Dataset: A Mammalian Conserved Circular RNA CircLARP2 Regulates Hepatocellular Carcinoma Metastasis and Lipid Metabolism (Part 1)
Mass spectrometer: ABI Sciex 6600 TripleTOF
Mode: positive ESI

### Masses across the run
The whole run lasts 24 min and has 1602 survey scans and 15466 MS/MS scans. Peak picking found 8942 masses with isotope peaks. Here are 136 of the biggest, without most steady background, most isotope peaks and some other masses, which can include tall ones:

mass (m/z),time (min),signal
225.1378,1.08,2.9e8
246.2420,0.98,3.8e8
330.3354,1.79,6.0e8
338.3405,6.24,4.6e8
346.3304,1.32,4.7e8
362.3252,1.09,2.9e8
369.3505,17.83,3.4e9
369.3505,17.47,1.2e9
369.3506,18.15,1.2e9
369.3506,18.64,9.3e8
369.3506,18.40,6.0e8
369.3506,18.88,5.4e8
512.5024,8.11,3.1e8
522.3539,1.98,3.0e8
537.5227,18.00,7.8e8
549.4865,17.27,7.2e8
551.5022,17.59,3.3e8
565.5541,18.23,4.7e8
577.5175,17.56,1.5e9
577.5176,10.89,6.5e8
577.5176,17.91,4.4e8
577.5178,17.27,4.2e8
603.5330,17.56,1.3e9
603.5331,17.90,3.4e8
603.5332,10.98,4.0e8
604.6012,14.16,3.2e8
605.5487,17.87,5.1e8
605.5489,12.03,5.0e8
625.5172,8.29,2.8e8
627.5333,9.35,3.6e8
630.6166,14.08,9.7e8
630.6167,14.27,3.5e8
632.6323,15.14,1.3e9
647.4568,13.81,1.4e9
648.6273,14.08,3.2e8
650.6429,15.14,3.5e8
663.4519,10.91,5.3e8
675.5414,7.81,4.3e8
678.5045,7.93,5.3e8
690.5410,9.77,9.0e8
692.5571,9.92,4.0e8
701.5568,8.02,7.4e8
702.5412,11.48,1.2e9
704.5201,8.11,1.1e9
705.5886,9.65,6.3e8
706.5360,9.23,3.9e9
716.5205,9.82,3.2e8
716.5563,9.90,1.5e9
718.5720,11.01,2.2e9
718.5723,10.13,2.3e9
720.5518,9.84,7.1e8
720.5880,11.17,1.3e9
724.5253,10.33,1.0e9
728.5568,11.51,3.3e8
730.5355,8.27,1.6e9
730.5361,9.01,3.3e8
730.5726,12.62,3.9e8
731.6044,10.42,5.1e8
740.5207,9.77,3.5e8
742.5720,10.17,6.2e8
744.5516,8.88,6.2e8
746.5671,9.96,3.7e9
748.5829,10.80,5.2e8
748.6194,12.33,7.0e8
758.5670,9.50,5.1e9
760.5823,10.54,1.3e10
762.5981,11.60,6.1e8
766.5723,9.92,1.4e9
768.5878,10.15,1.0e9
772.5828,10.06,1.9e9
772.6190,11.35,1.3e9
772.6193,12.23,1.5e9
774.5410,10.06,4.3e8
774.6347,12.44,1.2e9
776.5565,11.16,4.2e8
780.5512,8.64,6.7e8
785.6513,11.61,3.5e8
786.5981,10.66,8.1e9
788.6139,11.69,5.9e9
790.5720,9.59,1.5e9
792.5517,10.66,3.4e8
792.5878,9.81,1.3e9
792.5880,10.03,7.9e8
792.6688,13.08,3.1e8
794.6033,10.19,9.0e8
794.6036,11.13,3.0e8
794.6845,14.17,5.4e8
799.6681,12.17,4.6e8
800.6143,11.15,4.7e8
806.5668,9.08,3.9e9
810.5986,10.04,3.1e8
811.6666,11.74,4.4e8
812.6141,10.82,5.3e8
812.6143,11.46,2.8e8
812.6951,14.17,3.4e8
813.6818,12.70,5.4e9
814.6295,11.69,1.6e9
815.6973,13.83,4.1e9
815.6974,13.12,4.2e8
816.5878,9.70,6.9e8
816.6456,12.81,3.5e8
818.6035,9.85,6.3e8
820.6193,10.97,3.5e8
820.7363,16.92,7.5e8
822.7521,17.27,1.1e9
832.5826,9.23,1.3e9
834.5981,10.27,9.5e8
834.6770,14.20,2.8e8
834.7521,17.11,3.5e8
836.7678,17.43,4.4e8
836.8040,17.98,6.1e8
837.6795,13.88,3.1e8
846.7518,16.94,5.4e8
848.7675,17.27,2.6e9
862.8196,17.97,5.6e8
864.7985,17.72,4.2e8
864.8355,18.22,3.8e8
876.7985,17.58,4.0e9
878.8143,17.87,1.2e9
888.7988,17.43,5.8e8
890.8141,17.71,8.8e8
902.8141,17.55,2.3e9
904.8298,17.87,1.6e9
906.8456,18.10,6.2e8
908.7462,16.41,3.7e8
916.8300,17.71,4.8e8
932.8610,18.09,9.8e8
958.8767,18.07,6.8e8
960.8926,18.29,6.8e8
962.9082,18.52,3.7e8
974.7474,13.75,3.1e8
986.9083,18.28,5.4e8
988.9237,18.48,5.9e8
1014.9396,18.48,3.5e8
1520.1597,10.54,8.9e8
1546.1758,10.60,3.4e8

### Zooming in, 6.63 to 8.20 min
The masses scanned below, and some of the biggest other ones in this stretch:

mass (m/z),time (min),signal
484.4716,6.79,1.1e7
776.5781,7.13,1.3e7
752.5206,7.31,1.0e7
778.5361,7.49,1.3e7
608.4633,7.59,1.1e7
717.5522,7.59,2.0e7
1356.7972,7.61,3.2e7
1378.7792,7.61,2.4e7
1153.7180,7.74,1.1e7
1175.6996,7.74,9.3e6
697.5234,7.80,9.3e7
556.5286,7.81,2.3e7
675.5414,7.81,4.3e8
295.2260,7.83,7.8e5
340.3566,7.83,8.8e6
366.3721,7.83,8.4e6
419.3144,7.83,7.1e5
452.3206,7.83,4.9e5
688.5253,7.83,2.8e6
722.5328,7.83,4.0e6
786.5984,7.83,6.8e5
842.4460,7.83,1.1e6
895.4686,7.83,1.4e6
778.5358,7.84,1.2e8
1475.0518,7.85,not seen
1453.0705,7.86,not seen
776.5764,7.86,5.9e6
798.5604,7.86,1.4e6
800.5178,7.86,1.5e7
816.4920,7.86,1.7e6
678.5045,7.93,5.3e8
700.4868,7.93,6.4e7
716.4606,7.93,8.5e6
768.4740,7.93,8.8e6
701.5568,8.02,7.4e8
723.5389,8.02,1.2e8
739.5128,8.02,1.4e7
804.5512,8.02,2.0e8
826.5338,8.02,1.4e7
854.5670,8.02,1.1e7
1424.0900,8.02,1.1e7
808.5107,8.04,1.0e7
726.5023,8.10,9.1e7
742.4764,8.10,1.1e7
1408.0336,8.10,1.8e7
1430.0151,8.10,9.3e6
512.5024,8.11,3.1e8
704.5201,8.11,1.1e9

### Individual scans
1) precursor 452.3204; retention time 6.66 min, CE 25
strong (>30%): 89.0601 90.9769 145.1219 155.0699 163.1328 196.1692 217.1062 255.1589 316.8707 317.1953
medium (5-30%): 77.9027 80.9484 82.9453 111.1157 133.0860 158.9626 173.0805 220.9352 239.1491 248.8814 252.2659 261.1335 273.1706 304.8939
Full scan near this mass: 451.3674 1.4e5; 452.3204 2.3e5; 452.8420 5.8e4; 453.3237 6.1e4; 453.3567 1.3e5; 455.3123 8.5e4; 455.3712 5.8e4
The ion is C22H46NO8+. Confidence 0.97.
Peak formulas, by exact mass:
- 239.1491 C10H23O6+
- 217.1062 C10H17O5+
- 196.1692 C12H22NO+
- 173.0805 C8H13O4+
- 163.1328 C8H19O3+
- 155.0699 C8H11O3+
- 145.1219 C8H17O2+
- 133.0860 C6H13O3+
- 89.0601 C4H9O2+

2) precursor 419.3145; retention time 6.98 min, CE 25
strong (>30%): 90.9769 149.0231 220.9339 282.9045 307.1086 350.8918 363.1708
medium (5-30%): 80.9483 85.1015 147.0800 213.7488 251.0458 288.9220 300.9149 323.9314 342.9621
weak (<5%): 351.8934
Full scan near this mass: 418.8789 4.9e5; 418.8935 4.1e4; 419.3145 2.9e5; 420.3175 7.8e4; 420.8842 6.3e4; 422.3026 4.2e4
The ion is C26H43O4+. Some main peaks are unassigned, so the spectrum may be mixed. The spectrum may be mixed.

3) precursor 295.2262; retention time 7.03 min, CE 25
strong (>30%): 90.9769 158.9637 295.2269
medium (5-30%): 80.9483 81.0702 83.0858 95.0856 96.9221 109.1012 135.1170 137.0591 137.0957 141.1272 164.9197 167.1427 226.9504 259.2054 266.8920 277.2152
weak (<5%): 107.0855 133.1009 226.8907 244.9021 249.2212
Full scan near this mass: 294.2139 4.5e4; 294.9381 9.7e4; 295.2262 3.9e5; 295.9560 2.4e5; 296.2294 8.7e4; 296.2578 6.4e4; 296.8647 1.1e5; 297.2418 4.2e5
Ion C18H31O3+, likely [M+H]+ of C18H30O3; structure open. Some main peaks are unassigned, so the spectrum may be mixed.

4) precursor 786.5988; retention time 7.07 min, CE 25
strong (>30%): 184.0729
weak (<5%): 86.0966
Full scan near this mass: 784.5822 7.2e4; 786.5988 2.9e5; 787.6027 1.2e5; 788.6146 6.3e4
Fragments are those of a phosphatidylcholine. Mass fits PC 36:2, C44H84NO8P, as [M+H]+.
Peak formulas, by exact mass:
- 184.0729 C5H15NO4P+
- 86.0966 C5H12N+

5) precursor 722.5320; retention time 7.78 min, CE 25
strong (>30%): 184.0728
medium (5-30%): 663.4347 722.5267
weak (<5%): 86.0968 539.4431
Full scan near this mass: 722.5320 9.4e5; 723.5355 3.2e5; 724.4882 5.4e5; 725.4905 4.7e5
Tentatively the lipid PC 30:0;O (C38H76NO9P, [M+H]+). Confidence 0.73.
Peak formulas, by exact mass:
- 722.5267 precursor
- 539.4431 C29H64O6P+
- 184.0728 C5H15NO4P+
- 86.0968 C5H12N+

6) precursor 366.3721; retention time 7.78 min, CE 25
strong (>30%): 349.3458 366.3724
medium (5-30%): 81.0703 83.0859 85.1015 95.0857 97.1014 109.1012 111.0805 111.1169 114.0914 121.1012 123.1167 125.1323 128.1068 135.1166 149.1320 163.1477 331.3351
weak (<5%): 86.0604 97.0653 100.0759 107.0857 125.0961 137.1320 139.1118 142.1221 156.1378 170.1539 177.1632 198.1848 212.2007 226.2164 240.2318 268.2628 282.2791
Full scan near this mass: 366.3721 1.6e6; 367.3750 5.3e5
Tentatively the lipid FA 24:1 amide (C24H47NO, [M+H]+). Confidence 0.54.
Peak formulas, by exact mass:
- 366.3724 precursor
- 349.3458 C24H45O+ (NH3 lost)
- 331.3351 C24H43+ (H2O + NH3 lost)
- 282.2791 C18H36NO+ (C6H12 lost)
- 268.2628 C17H34NO+ (C7H14 lost)
- 240.2318 C15H30NO+
- 226.2164 C14H28NO+
- 212.2007 C13H26NO+
- 198.1848 C12H24NO+
- 177.1632 C13H21+
- 170.1539 C10H20NO+
- 163.1477 C12H19+
- 156.1378 C9H18NO+
- 149.1320 C11H17+
- 142.1221 C8H16NO+
- 139.1118 C9H15O+
- 137.1320 C10H17+
- 135.1166 C10H15+
- 128.1068 C7H14NO+
- 125.1323 C9H17+
- 125.0961 C8H13O+
- 123.1167 C9H15+
- 121.1012 C9H13+
- 114.0914 C6H12NO+
- 111.1169 C8H15+
- 111.0805 C7H11O+
- 109.1012 C8H13+
- 107.0857 C8H11+
- 100.0759 C5H10NO+
- 97.1014 C7H13+
- 97.0653 C6H9O+
- 95.0857 C7H11+
- 86.0604 C4H8NO+
- 85.1015 C6H13+
- 83.0859 C6H11+
- 81.0703 C6H9+

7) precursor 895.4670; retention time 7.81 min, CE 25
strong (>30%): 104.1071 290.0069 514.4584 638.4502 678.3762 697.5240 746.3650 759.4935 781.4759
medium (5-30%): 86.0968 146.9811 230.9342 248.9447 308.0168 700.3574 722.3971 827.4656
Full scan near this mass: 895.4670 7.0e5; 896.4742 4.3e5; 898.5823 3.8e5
Low-mass fragments fit 104.1071 C5H14NO+, 86.0968 C5H12N+. Possible markers: 104.1071 (choline). No formula scored well. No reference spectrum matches.

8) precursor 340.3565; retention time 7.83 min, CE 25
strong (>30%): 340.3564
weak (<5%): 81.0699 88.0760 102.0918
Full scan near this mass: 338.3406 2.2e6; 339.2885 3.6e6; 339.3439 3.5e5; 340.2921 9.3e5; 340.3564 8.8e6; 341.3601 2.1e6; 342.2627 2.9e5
Ion formula probably C22H46NO+. Confidence 0.51.
Peak formulas, by exact mass:
- 340.3564 precursor
- 102.0918 C5H12NO+
- 88.0760 C4H10NO+
- 81.0699 C6H9+
Candidates for C22H45NO [M+H]+, with the chance of each:
- 4-octadecylmorpholine, CCCCCCCCCCCCCCCCCCN1CCOCC1, p=0.13
- Docosanamide, CCCCCCCCCCCCCCCCCCCCCC(N)=O, p=0.04
- 4-(16-methylheptadecyl)morpholine, CC(C)CCCCCCCCCCCCCCCN1CCOCC1, p=0.04
- other, p=0.79

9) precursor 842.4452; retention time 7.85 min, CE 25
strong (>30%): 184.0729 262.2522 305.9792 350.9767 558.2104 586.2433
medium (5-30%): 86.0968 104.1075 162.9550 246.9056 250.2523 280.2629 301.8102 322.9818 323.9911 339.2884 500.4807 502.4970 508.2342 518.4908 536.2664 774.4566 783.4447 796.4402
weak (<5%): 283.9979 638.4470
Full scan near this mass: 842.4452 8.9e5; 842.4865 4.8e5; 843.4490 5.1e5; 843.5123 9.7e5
Precursor loses CH2O2 to 796.4402. Low-mass fragments fit 104.1075 C5H14NO+, 86.0968 C5H12N+. No formula scored well. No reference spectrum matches.

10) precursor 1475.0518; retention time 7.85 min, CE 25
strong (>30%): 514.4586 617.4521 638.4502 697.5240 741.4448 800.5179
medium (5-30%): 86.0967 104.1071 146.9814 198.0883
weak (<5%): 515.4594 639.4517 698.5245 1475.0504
Low-mass fragments fit 104.1071 C5H14NO+, 86.0967 C5H12N+. No formula scored well. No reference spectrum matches.

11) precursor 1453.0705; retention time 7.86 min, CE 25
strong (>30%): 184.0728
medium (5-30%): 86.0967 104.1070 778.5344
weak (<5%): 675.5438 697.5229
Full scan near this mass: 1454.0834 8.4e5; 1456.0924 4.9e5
Low-mass fragments fit 104.1070 C5H14NO+, 86.0967 C5H12N+. No formula scored well. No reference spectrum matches.

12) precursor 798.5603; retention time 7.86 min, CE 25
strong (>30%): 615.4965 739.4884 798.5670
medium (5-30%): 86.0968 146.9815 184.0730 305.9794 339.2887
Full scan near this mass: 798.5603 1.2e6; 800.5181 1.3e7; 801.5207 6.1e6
Ion C42H82NNaO9P+, likely [M+Na]+ of C42H82NO9P; structure open. Confidence 0.73.
Peak formulas, by exact mass:
- 798.5670 precursor
- 739.4884 C39H73NaO9P+ (C3H9N lost)
- 615.4965 C37H68NaO5+
- 339.2887 C21H39O3+
- 146.9815 C2H5NaO4P+
- 86.0968 C5H12N+

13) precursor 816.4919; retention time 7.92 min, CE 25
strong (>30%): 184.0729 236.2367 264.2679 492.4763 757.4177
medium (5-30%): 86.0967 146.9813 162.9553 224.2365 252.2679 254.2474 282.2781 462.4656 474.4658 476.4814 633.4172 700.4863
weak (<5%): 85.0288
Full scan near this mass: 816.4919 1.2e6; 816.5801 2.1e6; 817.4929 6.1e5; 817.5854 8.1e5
Likely the lipid PC 36:6 (C44H76NO8P, [M+K]+). Another ion of the same compound would help confirm this. Confidence 0.75. The spectrum may be mixed.
Peak formulas, by exact mass:
- 492.4763 C32H62NO2+
- 476.4814 C32H62NO+
- 474.4658 C32H60NO+
- 462.4656 C31H60NO+
- 264.2679 C18H34N+
- 254.2474 C16H32NO+
- 252.2679 C17H34N+
- 236.2367 C16H30N+
- 224.2365 C15H30N+
- 162.9553 C2H5KO4P+
- 86.0967 C5H12N+
- 85.0288 C4H5O2+

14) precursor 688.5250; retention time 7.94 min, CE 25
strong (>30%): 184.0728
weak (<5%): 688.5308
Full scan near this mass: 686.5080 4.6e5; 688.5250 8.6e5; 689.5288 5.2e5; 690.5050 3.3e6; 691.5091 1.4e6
ether phosphatidylcholine; PC O-30:2; C38H74NO7P; [M+H]+. Only the total of carbons and double bonds is known.
Peak formulas, by exact mass:
- 688.5308 precursor
- 184.0728 C5H15NO4P+

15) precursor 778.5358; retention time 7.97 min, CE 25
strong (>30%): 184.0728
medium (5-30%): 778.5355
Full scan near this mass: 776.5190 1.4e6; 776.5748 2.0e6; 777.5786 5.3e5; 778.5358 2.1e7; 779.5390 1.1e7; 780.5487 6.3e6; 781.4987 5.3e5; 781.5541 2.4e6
Comes out with scan 13, and together they fit one molecule, C44H76NO8P, as [M+K]+ there and [M+H]+ here. So this ion is probably C44H77NO8P+.
Peak formulas, by exact mass:
- 778.5355 precursor
- 184.0728 C5H15NO4P+

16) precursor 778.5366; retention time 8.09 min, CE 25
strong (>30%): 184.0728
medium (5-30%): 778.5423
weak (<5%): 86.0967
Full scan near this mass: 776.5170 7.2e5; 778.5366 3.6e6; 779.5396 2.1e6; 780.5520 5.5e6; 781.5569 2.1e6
Comes out with scan 13, and the two masses fit one molecule, C44H76NO8P, as [M+K]+ there and [M+H]+ here. Level 3: PC 36:6 | C44H76NO8P | [M+H]+.
Peak formulas, by exact mass:
- 778.5423 precursor
- 184.0728 C5H15NO4P+
- 86.0967 C5H12N+

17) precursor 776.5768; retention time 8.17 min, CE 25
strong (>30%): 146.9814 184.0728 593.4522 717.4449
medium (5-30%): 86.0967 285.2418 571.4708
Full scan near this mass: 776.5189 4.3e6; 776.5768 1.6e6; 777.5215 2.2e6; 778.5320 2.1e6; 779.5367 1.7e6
This mass peaks at the same time as that of scan 12, and the two masses fit one molecule, C42H82NO9P, as [M+Na]+ there and [M+H]+ here. That would make the ion C42H83NO9P+.

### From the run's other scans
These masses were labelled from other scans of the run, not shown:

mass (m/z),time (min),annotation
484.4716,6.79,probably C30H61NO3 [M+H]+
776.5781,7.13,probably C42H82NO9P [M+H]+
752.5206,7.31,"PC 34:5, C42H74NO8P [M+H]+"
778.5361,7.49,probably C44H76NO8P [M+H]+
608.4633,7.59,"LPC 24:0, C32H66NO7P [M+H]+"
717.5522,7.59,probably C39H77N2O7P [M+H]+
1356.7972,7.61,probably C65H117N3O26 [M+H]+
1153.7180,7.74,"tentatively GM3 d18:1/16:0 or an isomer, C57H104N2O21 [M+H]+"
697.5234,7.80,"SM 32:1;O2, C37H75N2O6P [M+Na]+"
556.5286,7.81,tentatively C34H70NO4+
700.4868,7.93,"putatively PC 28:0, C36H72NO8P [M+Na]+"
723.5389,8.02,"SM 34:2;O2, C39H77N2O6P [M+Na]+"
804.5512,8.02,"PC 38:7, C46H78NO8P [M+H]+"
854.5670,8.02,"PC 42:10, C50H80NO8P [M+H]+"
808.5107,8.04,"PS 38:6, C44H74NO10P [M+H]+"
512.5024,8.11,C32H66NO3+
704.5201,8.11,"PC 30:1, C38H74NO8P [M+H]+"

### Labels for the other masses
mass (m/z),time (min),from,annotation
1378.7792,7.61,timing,probably [M+Na]+ of the molecule that gives 1356.7972 (C65H117N3O26)
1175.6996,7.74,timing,probably [M+Na]+ of the molecule that gives 1153.7180 (tentatively GM3 d18:1/16:0 or an isomer)
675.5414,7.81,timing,probably [M+H]+ of the molecule that gives 697.5234 (SM 32:1;O2)
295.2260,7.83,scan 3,probably C18H30O3 [M+H]+ (the spectrum may be mixed)
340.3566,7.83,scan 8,tentatively C22H46NO+
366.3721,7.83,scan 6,"tentatively FA 24:1 amide, C24H47NO [M+H]+, usually a lab contaminant"
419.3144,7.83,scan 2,probably C26H43O4+ (the spectrum may be mixed)
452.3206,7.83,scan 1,C22H46NO8+
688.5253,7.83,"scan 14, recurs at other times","PC O-30:2, C38H74NO7P [M+H]+ (perhaps background, or a peak's tail)"
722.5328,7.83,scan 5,"tentatively PC 30:0;O, C38H76NO9P [M+H]+"
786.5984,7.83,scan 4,"PC 36:2, C44H84NO8P [M+H]+"
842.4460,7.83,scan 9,unknown
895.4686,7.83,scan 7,unknown
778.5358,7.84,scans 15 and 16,"PC 36:6, C44H76NO8P [M+H]+"
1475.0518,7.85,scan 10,unknown
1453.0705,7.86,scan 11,unknown
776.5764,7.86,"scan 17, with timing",probably [M+H]+ of the molecule that gives 798.5604 (C42H82NO9P)
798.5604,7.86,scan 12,probably C42H82NO9P [M+Na]+
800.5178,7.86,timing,probably [M+Na]+ of the molecule that gives 778.5358 (PC 36:6)
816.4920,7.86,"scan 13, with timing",probably [M+K]+ of the molecule that gives 778.5358 (PC 36:6)
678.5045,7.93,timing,probably [M+H]+ of the molecule that gives 700.4868 (putatively PC 28:0)
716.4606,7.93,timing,probably [M+K]+ of the molecule that gives 700.4868 (putatively PC 28:0)
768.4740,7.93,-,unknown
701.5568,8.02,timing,probably [M+H]+ of the molecule that gives 723.5389 (SM 34:2;O2)
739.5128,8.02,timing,probably [M+K]+ of the molecule that gives 723.5389 (SM 34:2;O2)
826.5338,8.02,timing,probably [M+Na]+ of the molecule that gives 804.5512 (PC 38:7)
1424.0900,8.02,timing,probably [2M+Na]+ of the molecule that gives 723.5389 (SM 34:2;O2)
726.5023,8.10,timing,probably [M+Na]+ of the molecule that gives 704.5201 (PC 30:1)
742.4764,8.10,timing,probably [M+K]+ of the molecule that gives 704.5201 (PC 30:1)
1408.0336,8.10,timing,probably [2M+H]+ of the molecule that gives 704.5201 (PC 30:1)
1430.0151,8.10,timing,probably [2M+Na]+ of the molecule that gives 704.5201 (PC 30:1)

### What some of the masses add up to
- At 7.61 min, 2 masses probably come from one molecule, C65H117N3O26: 1356.7972 [M+H]+ and 1378.7792 [M+Na]+.
- At 7.74 min, 2 masses probably come from one molecule, tentatively GM3 d18:1/16:0 or an isomer (C57H104N2O21): 1153.7180 [M+H]+ and 1175.6996 [M+Na]+.
- At 7.80 min, 2 masses probably come from one molecule, SM 32:1;O2 (C37H75N2O6P): 697.5234 [M+Na]+ and 675.5414 [M+H]+.
- At 7.84 min, 3 masses probably come from one molecule, PC 36:6 (C44H76NO8P): 778.5358 [M+H]+, 800.5178 [M+Na]+ and 816.4920 [M+K]+.
- At 7.86 min, 2 masses probably come from one molecule, C42H82NO9P: 798.5604 [M+Na]+ and 776.5764 [M+H]+.
- At 7.93 min, 3 masses probably come from one molecule, putatively PC 28:0 (C36H72NO8P): 700.4868 [M+Na]+, 678.5045 [M+H]+ and 716.4606 [M+K]+.
- At 8.02 min, 2 masses probably come from one molecule, PC 38:7 (C46H78NO8P): 804.5512 [M+H]+ and 826.5338 [M+Na]+.
- At 8.02 min, 4 masses probably come from one molecule, SM 34:2;O2 (C39H77N2O6P): 723.5389 [M+Na]+, 701.5568 [M+H]+, 739.5128 [M+K]+ and 1424.0900 [2M+Na]+.
- At 8.11 min, 5 masses probably come from one molecule, PC 30:1 (C38H74NO8P): 704.5201 [M+H]+, 726.5023 [M+Na]+, 742.4764 [M+K]+, 1408.0336 [2M+H]+ and 1430.0151 [2M+Na]+.